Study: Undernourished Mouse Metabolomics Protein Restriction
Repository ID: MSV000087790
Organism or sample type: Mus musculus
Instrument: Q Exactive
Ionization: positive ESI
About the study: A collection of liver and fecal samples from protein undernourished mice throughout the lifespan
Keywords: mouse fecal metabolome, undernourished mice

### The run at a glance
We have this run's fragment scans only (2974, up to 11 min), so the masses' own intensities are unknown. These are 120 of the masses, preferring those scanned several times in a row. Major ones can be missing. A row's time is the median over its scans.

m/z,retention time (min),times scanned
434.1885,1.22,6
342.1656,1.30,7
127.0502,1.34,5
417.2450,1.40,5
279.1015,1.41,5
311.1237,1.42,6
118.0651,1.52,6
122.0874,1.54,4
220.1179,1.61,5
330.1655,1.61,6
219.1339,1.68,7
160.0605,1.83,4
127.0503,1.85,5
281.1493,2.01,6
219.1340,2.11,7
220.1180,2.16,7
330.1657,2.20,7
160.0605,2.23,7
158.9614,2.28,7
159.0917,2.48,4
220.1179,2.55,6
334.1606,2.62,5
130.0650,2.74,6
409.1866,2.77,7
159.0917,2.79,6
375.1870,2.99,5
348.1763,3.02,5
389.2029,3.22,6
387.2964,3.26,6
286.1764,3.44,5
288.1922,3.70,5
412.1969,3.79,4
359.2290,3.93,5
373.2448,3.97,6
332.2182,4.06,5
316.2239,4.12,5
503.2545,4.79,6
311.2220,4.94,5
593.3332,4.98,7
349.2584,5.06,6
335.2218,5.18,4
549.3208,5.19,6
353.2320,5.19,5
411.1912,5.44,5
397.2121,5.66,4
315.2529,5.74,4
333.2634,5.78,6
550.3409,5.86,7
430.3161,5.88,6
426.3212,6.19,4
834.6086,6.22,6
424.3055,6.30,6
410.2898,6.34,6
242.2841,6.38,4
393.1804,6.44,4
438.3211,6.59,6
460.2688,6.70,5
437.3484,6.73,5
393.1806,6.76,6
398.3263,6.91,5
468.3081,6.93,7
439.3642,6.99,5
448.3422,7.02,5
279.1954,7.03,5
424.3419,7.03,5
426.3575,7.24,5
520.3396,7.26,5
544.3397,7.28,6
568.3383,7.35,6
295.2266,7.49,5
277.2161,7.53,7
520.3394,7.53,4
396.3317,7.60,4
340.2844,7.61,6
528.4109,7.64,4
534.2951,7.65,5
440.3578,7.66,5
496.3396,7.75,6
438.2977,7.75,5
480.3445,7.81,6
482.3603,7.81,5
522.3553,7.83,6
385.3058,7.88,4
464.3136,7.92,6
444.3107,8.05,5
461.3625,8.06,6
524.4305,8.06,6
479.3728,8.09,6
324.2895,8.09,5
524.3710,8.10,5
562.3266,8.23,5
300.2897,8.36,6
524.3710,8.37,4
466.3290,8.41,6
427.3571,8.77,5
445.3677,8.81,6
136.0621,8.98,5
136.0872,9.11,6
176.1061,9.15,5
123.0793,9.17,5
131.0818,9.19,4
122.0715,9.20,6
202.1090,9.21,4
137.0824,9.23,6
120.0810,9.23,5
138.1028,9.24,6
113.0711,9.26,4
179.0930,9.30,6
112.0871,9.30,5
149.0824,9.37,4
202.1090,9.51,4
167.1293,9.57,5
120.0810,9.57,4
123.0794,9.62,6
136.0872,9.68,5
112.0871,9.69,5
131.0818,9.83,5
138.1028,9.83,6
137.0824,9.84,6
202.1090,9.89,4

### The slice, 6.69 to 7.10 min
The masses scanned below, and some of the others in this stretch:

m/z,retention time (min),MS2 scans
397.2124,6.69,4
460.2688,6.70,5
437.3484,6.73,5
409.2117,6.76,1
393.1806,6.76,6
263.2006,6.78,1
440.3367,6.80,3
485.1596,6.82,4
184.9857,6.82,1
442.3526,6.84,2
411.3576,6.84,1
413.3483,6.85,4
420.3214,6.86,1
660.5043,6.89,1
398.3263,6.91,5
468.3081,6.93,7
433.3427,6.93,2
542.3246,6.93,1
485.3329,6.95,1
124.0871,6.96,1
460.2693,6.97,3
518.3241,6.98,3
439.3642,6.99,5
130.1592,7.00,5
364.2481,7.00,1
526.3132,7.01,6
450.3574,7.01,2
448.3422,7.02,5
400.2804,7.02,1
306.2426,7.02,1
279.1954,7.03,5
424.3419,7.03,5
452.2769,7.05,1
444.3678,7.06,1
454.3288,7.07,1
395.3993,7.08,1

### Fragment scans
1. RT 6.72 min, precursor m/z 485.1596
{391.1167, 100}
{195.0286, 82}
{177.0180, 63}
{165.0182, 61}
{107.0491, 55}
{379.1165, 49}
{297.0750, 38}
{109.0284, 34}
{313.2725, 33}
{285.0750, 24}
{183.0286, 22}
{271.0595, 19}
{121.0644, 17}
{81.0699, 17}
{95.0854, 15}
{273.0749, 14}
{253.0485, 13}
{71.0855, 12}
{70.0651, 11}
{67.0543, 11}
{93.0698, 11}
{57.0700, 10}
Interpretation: Small ions: 121.0644 C8H9O+, 109.0284 C6H5O2+, 107.0491 C7H7O+, 95.0854 C7H11+, 93.0698 C7H9+, 81.0699 C6H9+, 71.0855 C5H11+, 70.0651 C4H8N+, 67.0543 C5H7+, 57.0700 C4H9+. Formula: undetermined. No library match.

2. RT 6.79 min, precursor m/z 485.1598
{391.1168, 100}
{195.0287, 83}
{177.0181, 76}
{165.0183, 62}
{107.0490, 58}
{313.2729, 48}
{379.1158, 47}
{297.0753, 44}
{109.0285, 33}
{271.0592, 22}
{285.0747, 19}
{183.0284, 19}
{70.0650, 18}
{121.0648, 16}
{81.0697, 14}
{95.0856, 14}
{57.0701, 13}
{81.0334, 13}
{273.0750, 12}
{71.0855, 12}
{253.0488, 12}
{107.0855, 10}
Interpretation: Small ions: 121.0648 C8H9O+, 109.0285 C6H5O2+, 107.0855 C8H11+, 107.0490 C7H7O+, 95.0856 C7H11+, 81.0697 C6H9+, 81.0334 C5H5O+, 71.0855 C5H11+, 70.0650 C4H8N+, 57.0701 C4H9+. Formula: undetermined. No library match.

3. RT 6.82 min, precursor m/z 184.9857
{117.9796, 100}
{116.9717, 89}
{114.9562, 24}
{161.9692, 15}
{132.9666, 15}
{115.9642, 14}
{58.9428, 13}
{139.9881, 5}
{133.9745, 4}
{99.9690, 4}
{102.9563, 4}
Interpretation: Likely inorganic or metal-containing ion. (p = 0.80)

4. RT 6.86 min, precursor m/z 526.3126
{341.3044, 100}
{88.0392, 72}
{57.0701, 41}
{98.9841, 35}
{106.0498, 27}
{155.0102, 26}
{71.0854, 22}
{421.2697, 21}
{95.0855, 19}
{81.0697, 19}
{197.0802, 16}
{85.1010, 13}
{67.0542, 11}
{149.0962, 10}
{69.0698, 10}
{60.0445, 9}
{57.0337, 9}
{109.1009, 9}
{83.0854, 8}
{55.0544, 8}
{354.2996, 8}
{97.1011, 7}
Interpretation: A weak lead: LPS 18:0, C24H48NO9P, [M+H]+. (p = 0.69).
Peaks: 55.0544: C4H7+; 57.0337: C3H5O+; 57.0701: C4H9+; 60.0445: C2H6NO+; 67.0542: C5H7+; 69.0698: C5H9+; 71.0854: C5H11+; 81.0697: C6H9+; 83.0854: C6H11+; 85.1010: C6H13+; 88.0392: C3H6NO2+; 95.0855: C7H11+; 97.1011: C7H13+; 98.9841: H4O4P+; 106.0498: C3H8NO3+; 109.1009: C8H13+; 149.0962: C10H13O+; 155.0102: C3H8O5P+; 197.0802: C10H13O4+; 341.3044: C21H41O3+; 354.2996: C21H40NO3+; 421.2697: C21H42O6P+

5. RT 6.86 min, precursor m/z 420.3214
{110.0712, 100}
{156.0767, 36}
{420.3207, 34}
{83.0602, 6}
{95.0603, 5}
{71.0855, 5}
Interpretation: A weak lead: FA 18:1 amide of histidine, C24H41N3O3, [M+H]+. (p = 0.55).
Peaks: 71.0855: C5H11+; 83.0602: C4H7N2+; 95.0603: C5H7N2+; 110.0712: C5H8N3+; 156.0767: C6H10N3O2+; 420.3207: precursor

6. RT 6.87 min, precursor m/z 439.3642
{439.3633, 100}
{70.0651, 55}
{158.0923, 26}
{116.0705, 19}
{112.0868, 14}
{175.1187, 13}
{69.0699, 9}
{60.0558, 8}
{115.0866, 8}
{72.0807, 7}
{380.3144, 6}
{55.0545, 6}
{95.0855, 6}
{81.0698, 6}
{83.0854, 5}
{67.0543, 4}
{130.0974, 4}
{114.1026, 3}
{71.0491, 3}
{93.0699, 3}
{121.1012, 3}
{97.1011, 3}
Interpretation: A weak lead: FA 18:1 amide of arginine, C24H46N4O3, [M+H]+. (p = 0.52).
Peaks: 55.0545: C4H7+; 67.0543: C5H7+; 69.0699: C5H9+; 70.0651: C4H8N+; 71.0491: C4H7O+; 72.0807: C4H10N+; 81.0698: C6H9+; 83.0854: C6H11+; 93.0699: C7H9+; 95.0855: C7H11+; 97.1011: C7H13+; 112.0868: C5H10N3+; 114.1026: C5H12N3+; 115.0866: C5H11N2O+; 116.0705: C5H10NO2+; 121.1012: C9H13+; 130.0974: C5H12N3O+; 158.0923: C6H12N3O2+; 175.1187: C6H15N4O2+; 439.3633: precursor

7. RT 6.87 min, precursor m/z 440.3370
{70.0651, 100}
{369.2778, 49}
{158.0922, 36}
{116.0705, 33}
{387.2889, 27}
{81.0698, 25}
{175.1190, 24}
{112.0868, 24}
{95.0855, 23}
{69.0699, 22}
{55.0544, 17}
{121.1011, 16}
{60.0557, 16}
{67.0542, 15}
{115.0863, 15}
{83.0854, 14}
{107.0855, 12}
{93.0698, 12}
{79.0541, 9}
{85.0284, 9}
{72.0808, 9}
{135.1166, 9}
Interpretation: C25H46NO5+; most likely C25H45NO5 as [M+H]+. No structure assigned. (p = 0.75).
Peaks: 55.0544: C4H7+; 67.0542: C5H7+; 69.0699: C5H9+; 70.0651: C4H8N+; 72.0808: C4H10N+; 79.0541: C6H7+; 81.0698: C6H9+; 83.0854: C6H11+; 85.0284: C4H5O2+; 93.0698: C7H9+; 95.0855: C7H11+; 107.0855: C8H11+; 116.0705: C5H10NO2+; 121.1011: C9H13+; 135.1166: C10H15+; 369.2778: C25H37O2+; 387.2889: C25H39O3+ (2 H2O + NH3 lost)

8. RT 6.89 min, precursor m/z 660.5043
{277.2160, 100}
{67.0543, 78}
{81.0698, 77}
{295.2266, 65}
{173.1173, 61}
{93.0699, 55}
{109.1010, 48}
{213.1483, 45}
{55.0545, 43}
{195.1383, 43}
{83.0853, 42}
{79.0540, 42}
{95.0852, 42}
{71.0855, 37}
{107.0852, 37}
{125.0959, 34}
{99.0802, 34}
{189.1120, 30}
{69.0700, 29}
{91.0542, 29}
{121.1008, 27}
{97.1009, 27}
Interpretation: Candidate ion formulas, none certain: C36H70NO9+, score 0.79. Assuming C36H70NO9+: assigned product ions: 295.2266 C18H31O3+, 277.2160 C18H29O2+, 213.1483 C12H21O3+, 195.1383 C12H19O2+, 189.1120 C9H17O4+, 173.1173 C9H17O3+, 125.0959 C8H13O+, 121.1008 C9H13+, 109.1010 C8H13+, 107.0852 C8H11+, 99.0802 C6H11O+, 97.1009 C7H13+, 95.0852 C7H11+, 93.0699 C7H9+, 91.0542 C7H7+, 83.0853 C6H11+, 81.0698 C6H9+, 79.0540 C6H7+, 71.0855 C5H11+, 69.0700 C5H9+, 67.0543 C5H7+, 55.0545 C4H7+. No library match.

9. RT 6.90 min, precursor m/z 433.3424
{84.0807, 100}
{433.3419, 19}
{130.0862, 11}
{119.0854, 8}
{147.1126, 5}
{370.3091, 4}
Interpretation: Probably FA 20:4 amide of lysine, C26H44N2O3, as [M+H]+. (p = 0.87).
Peaks: 84.0807: C5H10N+; 119.0854: C9H11+; 130.0862: C6H12NO2+; 147.1126: C6H15N2O2+; 370.3091: C25H40NO+ (CH5NO2 lost); 433.3419: precursor

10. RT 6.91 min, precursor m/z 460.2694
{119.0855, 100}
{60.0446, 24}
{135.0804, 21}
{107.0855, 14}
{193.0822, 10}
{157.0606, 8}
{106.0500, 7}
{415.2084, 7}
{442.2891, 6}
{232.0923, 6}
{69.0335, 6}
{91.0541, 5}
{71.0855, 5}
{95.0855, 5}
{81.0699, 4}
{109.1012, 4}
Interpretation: Best ion formula, uncertain: C26H38NO6+. A better scan would help confirm this. (p = 0.70).
Peaks: 69.0335: C4H5O+; 71.0855: C5H11+; 81.0699: C6H9+; 91.0541: C7H7+; 95.0855: C7H11+; 107.0855: C8H11+; 109.1012: C8H13+; 119.0855: C9H11+; 135.0804: C9H11O+

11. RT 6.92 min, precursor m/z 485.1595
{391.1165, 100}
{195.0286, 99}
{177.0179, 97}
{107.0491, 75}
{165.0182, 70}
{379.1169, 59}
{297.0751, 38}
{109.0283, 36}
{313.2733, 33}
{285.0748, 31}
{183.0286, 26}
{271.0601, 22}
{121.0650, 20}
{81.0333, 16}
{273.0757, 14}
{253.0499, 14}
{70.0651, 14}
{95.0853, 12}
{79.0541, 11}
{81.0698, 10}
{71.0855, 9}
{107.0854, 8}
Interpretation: Small ions: 121.0650 C8H9O+, 109.0283 C6H5O2+, 107.0854 C8H11+, 107.0491 C7H7O+, 95.0853 C7H11+, 81.0698 C6H9+, 81.0333 C5H5O+, 79.0541 C6H7+, 71.0855 C5H11+, 70.0651 C4H8N+. Formula: undetermined. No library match.

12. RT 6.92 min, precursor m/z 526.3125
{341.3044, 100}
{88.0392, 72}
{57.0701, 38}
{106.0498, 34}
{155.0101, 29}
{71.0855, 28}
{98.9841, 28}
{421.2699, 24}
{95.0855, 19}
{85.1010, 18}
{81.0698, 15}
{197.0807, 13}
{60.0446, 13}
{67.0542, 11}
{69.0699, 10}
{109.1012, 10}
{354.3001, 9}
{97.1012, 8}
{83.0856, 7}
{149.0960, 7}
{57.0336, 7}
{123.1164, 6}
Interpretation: A weak lead: LPS 18:0, C24H48NO9P, [M+H]+. (p = 0.69).
Peaks: 57.0336: C3H5O+; 57.0701: C4H9+; 60.0446: C2H6NO+; 67.0542: C5H7+; 69.0699: C5H9+; 71.0855: C5H11+; 81.0698: C6H9+; 83.0856: C6H11+; 85.1010: C6H13+; 88.0392: C3H6NO2+; 95.0855: C7H11+; 97.1012: C7H13+; 98.9841: H4O4P+; 106.0498: C3H8NO3+; 109.1012: C8H13+; 123.1164: C9H15+; 149.0960: C10H13O+; 155.0101: C3H8O5P+; 197.0807: C10H13O4+; 341.3044: C21H41O3+; 354.3001: C21H40NO3+; 421.2699: C21H42O6P+

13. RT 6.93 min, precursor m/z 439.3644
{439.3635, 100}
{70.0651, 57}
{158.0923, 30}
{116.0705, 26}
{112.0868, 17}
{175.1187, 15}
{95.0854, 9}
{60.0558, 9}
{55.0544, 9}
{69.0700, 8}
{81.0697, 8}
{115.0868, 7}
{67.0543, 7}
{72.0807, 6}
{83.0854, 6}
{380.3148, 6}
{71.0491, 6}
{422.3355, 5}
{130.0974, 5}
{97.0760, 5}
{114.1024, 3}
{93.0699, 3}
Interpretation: A weak lead: FA 18:1 amide of arginine, C24H46N4O3, [M+H]+. (p = 0.52).
Peaks: 55.0544: C4H7+; 67.0543: C5H7+; 69.0700: C5H9+; 70.0651: C4H8N+; 71.0491: C4H7O+; 72.0807: C4H10N+; 81.0697: C6H9+; 83.0854: C6H11+; 93.0699: C7H9+; 95.0854: C7H11+; 97.0760: C5H9N2+; 112.0868: C5H10N3+; 114.1024: C5H12N3+; 115.0868: C5H11N2O+; 116.0705: C5H10NO2+; 130.0974: C5H12N3O+; 158.0923: C6H12N3O2+; 175.1187: C6H15N4O2+; 380.3148: C23H42NO3+ (CH5N3 lost); 439.3635: precursor

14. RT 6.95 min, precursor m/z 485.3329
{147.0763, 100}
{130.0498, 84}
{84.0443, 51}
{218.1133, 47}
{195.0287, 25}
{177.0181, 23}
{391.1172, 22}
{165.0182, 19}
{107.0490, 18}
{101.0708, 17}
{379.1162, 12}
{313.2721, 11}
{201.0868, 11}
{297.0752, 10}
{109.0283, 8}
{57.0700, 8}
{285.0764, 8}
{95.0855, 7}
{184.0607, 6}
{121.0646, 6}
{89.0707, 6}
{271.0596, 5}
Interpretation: C24H45N4O6+; most likely C24H44N4O6 as [M+H]+. No structure assigned. (p = 0.84). Likely class: Carboxylic acids and derivatives. A better scan would help confirm this.
Chance of each structure for C24H44N4O6 [M+H]+: CCCCCCCCCCCCCC(=O)NCC(=O)NC(C)C(=O)NC(CCC(N)=O)C(=O)O (0.38); none of these (0.62)
Peaks: 57.0700: C4H9+; 84.0443: C4H6NO+; 89.0707: C3H9N2O+; 95.0855: C7H11+; 101.0708: C4H9N2O+; 107.0490: C7H7O+; 109.0283: C6H5O2+; 121.0646: C8H9O+; 130.0498: C5H8NO3+; 147.0763: C5H11N2O3+; 165.0182: C8H5O4+; 177.0181: C9H5O4+; 184.0607: C8H10NO4+; 195.0287: C9H7O5+; 201.0868: C8H13N2O4+; 218.1133: C8H16N3O4+

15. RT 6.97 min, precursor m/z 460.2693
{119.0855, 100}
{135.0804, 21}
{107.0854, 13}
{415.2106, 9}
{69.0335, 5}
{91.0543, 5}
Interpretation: Best ion formula, uncertain: C26H38NO6+. A better scan would help confirm this. (p = 0.70).
Peaks: 69.0335: C4H5O+; 91.0543: C7H7+; 107.0854: C8H11+; 119.0855: C9H11+; 135.0804: C9H11O+; 415.2106: C24H31O6+ (C2H7N lost)

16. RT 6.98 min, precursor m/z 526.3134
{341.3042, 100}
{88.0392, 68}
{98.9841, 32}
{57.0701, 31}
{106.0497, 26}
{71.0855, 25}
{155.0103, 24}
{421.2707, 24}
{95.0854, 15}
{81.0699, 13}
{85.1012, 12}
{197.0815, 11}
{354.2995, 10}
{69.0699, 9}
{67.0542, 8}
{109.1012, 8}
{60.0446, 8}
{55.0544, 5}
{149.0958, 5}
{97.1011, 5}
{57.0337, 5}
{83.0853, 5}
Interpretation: A weak lead: LPS 18:0, C24H48NO9P, [M+H]+. (p = 0.69).
Peaks: 55.0544: C4H7+; 57.0337: C3H5O+; 57.0701: C4H9+; 60.0446: C2H6NO+; 67.0542: C5H7+; 69.0699: C5H9+; 71.0855: C5H11+; 81.0699: C6H9+; 83.0853: C6H11+; 85.1012: C6H13+; 88.0392: C3H6NO2+; 95.0854: C7H11+; 97.1011: C7H13+; 98.9841: H4O4P+; 106.0497: C3H8NO3+; 109.1012: C8H13+; 149.0958: C10H13O+; 155.0103: C3H8O5P+; 197.0815: C10H13O4+; 341.3042: C21H41O3+; 354.2995: C21H40NO3+; 421.2707: C21H42O6P+

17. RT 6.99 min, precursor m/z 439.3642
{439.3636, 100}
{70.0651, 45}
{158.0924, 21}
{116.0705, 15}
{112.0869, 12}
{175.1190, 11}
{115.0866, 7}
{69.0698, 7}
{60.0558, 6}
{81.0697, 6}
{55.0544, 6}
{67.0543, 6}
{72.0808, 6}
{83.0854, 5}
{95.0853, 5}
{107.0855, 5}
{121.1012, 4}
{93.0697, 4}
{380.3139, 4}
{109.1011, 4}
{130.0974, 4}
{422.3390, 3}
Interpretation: A weak lead: FA 18:1 amide of arginine, C24H46N4O3, [M+H]+. (p = 0.51).
Peaks: 55.0544: C4H7+; 67.0543: C5H7+; 69.0698: C5H9+; 70.0651: C4H8N+; 72.0808: C4H10N+; 81.0697: C6H9+; 83.0854: C6H11+; 93.0697: C7H9+; 95.0853: C7H11+; 107.0855: C8H11+; 109.1011: C8H13+; 112.0869: C5H10N3+; 115.0866: C5H11N2O+; 116.0705: C5H10NO2+; 121.1012: C9H13+; 130.0974: C5H12N3O+; 158.0924: C6H12N3O2+; 175.1190: C6H15N4O2+; 422.3390: C24H44N3O3+ (NH3 lost); 439.3636: precursor

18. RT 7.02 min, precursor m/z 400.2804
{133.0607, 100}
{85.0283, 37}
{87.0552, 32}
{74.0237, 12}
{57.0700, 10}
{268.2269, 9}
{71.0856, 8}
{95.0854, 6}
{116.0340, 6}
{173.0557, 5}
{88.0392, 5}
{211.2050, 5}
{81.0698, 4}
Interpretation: [M+H]+ of C20H37N3O5; a weak lead is CCCCCCCCCCCCCC(=O)NCC(=O)NC(CC(N)=O)C(=O)O or something close to it. (p = 0.69). Likely class: Carboxylic acids and derivatives.
Peaks: 57.0700: C4H9+; 71.0856: C5H11+; 74.0237: C2H4NO2+; 81.0698: C6H9+; 85.0283: C4H5O2+; 87.0552: C3H7N2O+; 88.0392: C3H6NO2+; 95.0854: C7H11+; 116.0340: C4H6NO3+; 133.0607: C4H9N2O3+; 173.0557: C6H9N2O4+; 211.2050: C14H27O+; 268.2269: C16H30NO2+

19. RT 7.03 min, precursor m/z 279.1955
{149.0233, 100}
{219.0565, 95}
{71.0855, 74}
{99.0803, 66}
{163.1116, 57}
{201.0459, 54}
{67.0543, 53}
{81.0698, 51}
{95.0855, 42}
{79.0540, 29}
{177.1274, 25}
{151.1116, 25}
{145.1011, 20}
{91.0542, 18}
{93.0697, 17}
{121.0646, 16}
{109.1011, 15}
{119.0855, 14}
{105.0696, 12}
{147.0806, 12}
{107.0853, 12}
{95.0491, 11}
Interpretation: Ion formula C17H27O3+; adduct and structure open. (p = 0.99).
Peaks: 67.0543: C5H7+; 71.0855: C5H11+; 79.0540: C6H7+; 81.0698: C6H9+; 91.0542: C7H7+; 93.0697: C7H9+; 95.0491: C6H7O+; 95.0855: C7H11+; 99.0803: C6H11O+; 105.0696: C8H9+; 107.0853: C8H11+; 109.1011: C8H13+; 119.0855: C9H11+; 121.0646: C8H9O+; 145.1011: C11H13+; 147.0806: C10H11O+; 151.1116: C10H15O+; 163.1116: C11H15O+; 177.1274: C12H17O+

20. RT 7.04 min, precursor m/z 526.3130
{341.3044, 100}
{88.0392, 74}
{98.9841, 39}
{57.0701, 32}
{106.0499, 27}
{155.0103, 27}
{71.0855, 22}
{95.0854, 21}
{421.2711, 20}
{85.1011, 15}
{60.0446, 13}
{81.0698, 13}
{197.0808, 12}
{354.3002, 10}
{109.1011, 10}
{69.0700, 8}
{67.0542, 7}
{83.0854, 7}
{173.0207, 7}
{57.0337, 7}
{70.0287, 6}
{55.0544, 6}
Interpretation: A weak lead: LPS 18:0, C24H48NO9P, [M+H]+. (p = 0.69).
Peaks: 55.0544: C4H7+; 57.0337: C3H5O+; 57.0701: C4H9+; 60.0446: C2H6NO+; 67.0542: C5H7+; 69.0700: C5H9+; 70.0287: C3H4NO+; 71.0855: C5H11+; 81.0698: C6H9+; 83.0854: C6H11+; 85.1011: C6H13+; 88.0392: C3H6NO2+; 95.0854: C7H11+; 98.9841: H4O4P+; 106.0499: C3H8NO3+; 109.1011: C8H13+; 155.0103: C3H8O5P+; 173.0207: C3H10O6P+; 197.0808: C10H13O4+; 341.3044: C21H41O3+; 354.3002: C21H40NO3+; 421.2711: C21H42O6P+

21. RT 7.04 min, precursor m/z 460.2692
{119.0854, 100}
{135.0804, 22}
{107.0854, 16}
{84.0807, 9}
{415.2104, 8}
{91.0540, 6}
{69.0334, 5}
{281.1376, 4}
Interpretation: Best ion formula, uncertain: C26H38NO6+. A better scan would help confirm this. (p = 0.70).
Peaks: 69.0334: C4H5O+; 91.0540: C7H7+; 107.0854: C8H11+; 119.0854: C9H11+; 135.0804: C9H11O+; 281.1376: C15H21O5+; 415.2104: C24H31O6+ (C2H7N lost)

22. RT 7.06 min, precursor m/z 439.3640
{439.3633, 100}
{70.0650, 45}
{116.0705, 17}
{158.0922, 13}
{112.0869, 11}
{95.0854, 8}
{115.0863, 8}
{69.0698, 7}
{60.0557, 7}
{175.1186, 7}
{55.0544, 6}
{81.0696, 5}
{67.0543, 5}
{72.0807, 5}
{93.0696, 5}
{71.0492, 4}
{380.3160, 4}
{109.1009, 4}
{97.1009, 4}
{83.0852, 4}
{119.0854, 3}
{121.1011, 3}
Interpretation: A weak lead: FA 18:1 amide of arginine, C24H46N4O3, [M+H]+. (p = 0.51).
Peaks: 55.0544: C4H7+; 67.0543: C5H7+; 69.0698: C5H9+; 70.0650: C4H8N+; 71.0492: C4H7O+; 72.0807: C4H10N+; 81.0696: C6H9+; 83.0852: C6H11+; 93.0696: C7H9+; 95.0854: C7H11+; 97.1009: C7H13+; 109.1009: C8H13+; 112.0869: C5H10N3+; 115.0863: C5H11N2O+; 116.0705: C5H10NO2+; 119.0854: C9H11+; 121.1011: C9H13+; 158.0922: C6H12N3O2+; 175.1186: C6H15N4O2+; 380.3160: C23H42NO3+ (CH5N3 lost); 439.3633: precursor

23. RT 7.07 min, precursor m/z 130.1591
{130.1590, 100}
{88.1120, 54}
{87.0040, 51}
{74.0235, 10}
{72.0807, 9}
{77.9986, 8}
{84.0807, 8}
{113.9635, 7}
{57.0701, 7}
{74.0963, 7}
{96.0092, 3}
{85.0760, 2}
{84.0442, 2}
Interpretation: Ion formula C8H20N+; adduct and structure open.

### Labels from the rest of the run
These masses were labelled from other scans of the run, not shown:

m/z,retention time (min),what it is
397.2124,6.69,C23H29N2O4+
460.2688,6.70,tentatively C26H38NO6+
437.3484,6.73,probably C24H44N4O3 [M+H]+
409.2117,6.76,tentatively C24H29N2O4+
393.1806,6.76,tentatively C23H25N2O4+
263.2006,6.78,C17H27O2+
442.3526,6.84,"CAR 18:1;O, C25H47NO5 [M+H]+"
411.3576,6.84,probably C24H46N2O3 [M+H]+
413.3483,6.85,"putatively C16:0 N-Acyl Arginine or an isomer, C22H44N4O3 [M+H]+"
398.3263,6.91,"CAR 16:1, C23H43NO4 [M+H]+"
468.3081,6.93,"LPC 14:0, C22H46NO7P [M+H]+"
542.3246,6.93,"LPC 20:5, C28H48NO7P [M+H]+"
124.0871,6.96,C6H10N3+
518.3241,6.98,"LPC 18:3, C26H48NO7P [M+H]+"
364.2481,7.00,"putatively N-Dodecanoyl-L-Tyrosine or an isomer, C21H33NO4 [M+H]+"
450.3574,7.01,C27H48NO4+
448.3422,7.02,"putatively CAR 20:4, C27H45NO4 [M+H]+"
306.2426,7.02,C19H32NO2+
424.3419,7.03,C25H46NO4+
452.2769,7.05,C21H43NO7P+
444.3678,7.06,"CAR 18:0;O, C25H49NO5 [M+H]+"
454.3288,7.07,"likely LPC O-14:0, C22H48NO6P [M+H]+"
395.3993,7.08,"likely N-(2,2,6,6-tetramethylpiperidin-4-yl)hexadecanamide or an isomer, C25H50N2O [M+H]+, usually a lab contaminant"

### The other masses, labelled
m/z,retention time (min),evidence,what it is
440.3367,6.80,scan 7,probably C25H45NO5 [M+H]+
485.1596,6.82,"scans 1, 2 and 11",no label
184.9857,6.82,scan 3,probably an inorganic or metal-containing ion
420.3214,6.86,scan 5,"tentatively FA 18:1 amide of histidine, C24H41N3O3 [M+H]+"
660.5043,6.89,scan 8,no label
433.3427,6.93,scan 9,"likely FA 20:4 amide of lysine, C26H44N2O3 [M+H]+"
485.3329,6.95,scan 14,probably C24H44N4O6 [M+H]+
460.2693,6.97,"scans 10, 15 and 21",tentatively C26H38NO6+
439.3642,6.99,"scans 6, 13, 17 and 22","tentatively FA 18:1 amide of arginine, C24H46N4O3 [M+H]+"
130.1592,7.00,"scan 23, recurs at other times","probably C8H20N+ (perhaps background, or a peak's tail)"
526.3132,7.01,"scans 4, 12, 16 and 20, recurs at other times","tentatively LPS 18:0, C24H48NO9P [M+H]+ (perhaps background, or a peak's tail)"
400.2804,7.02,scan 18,"tentatively CCCCCCCCCCCCCC(=O)NCC(=O)NC(CC(N)=O)C(=O)O or an isomer, C20H37N3O5 [M+H]+"
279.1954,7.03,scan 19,C17H27O3+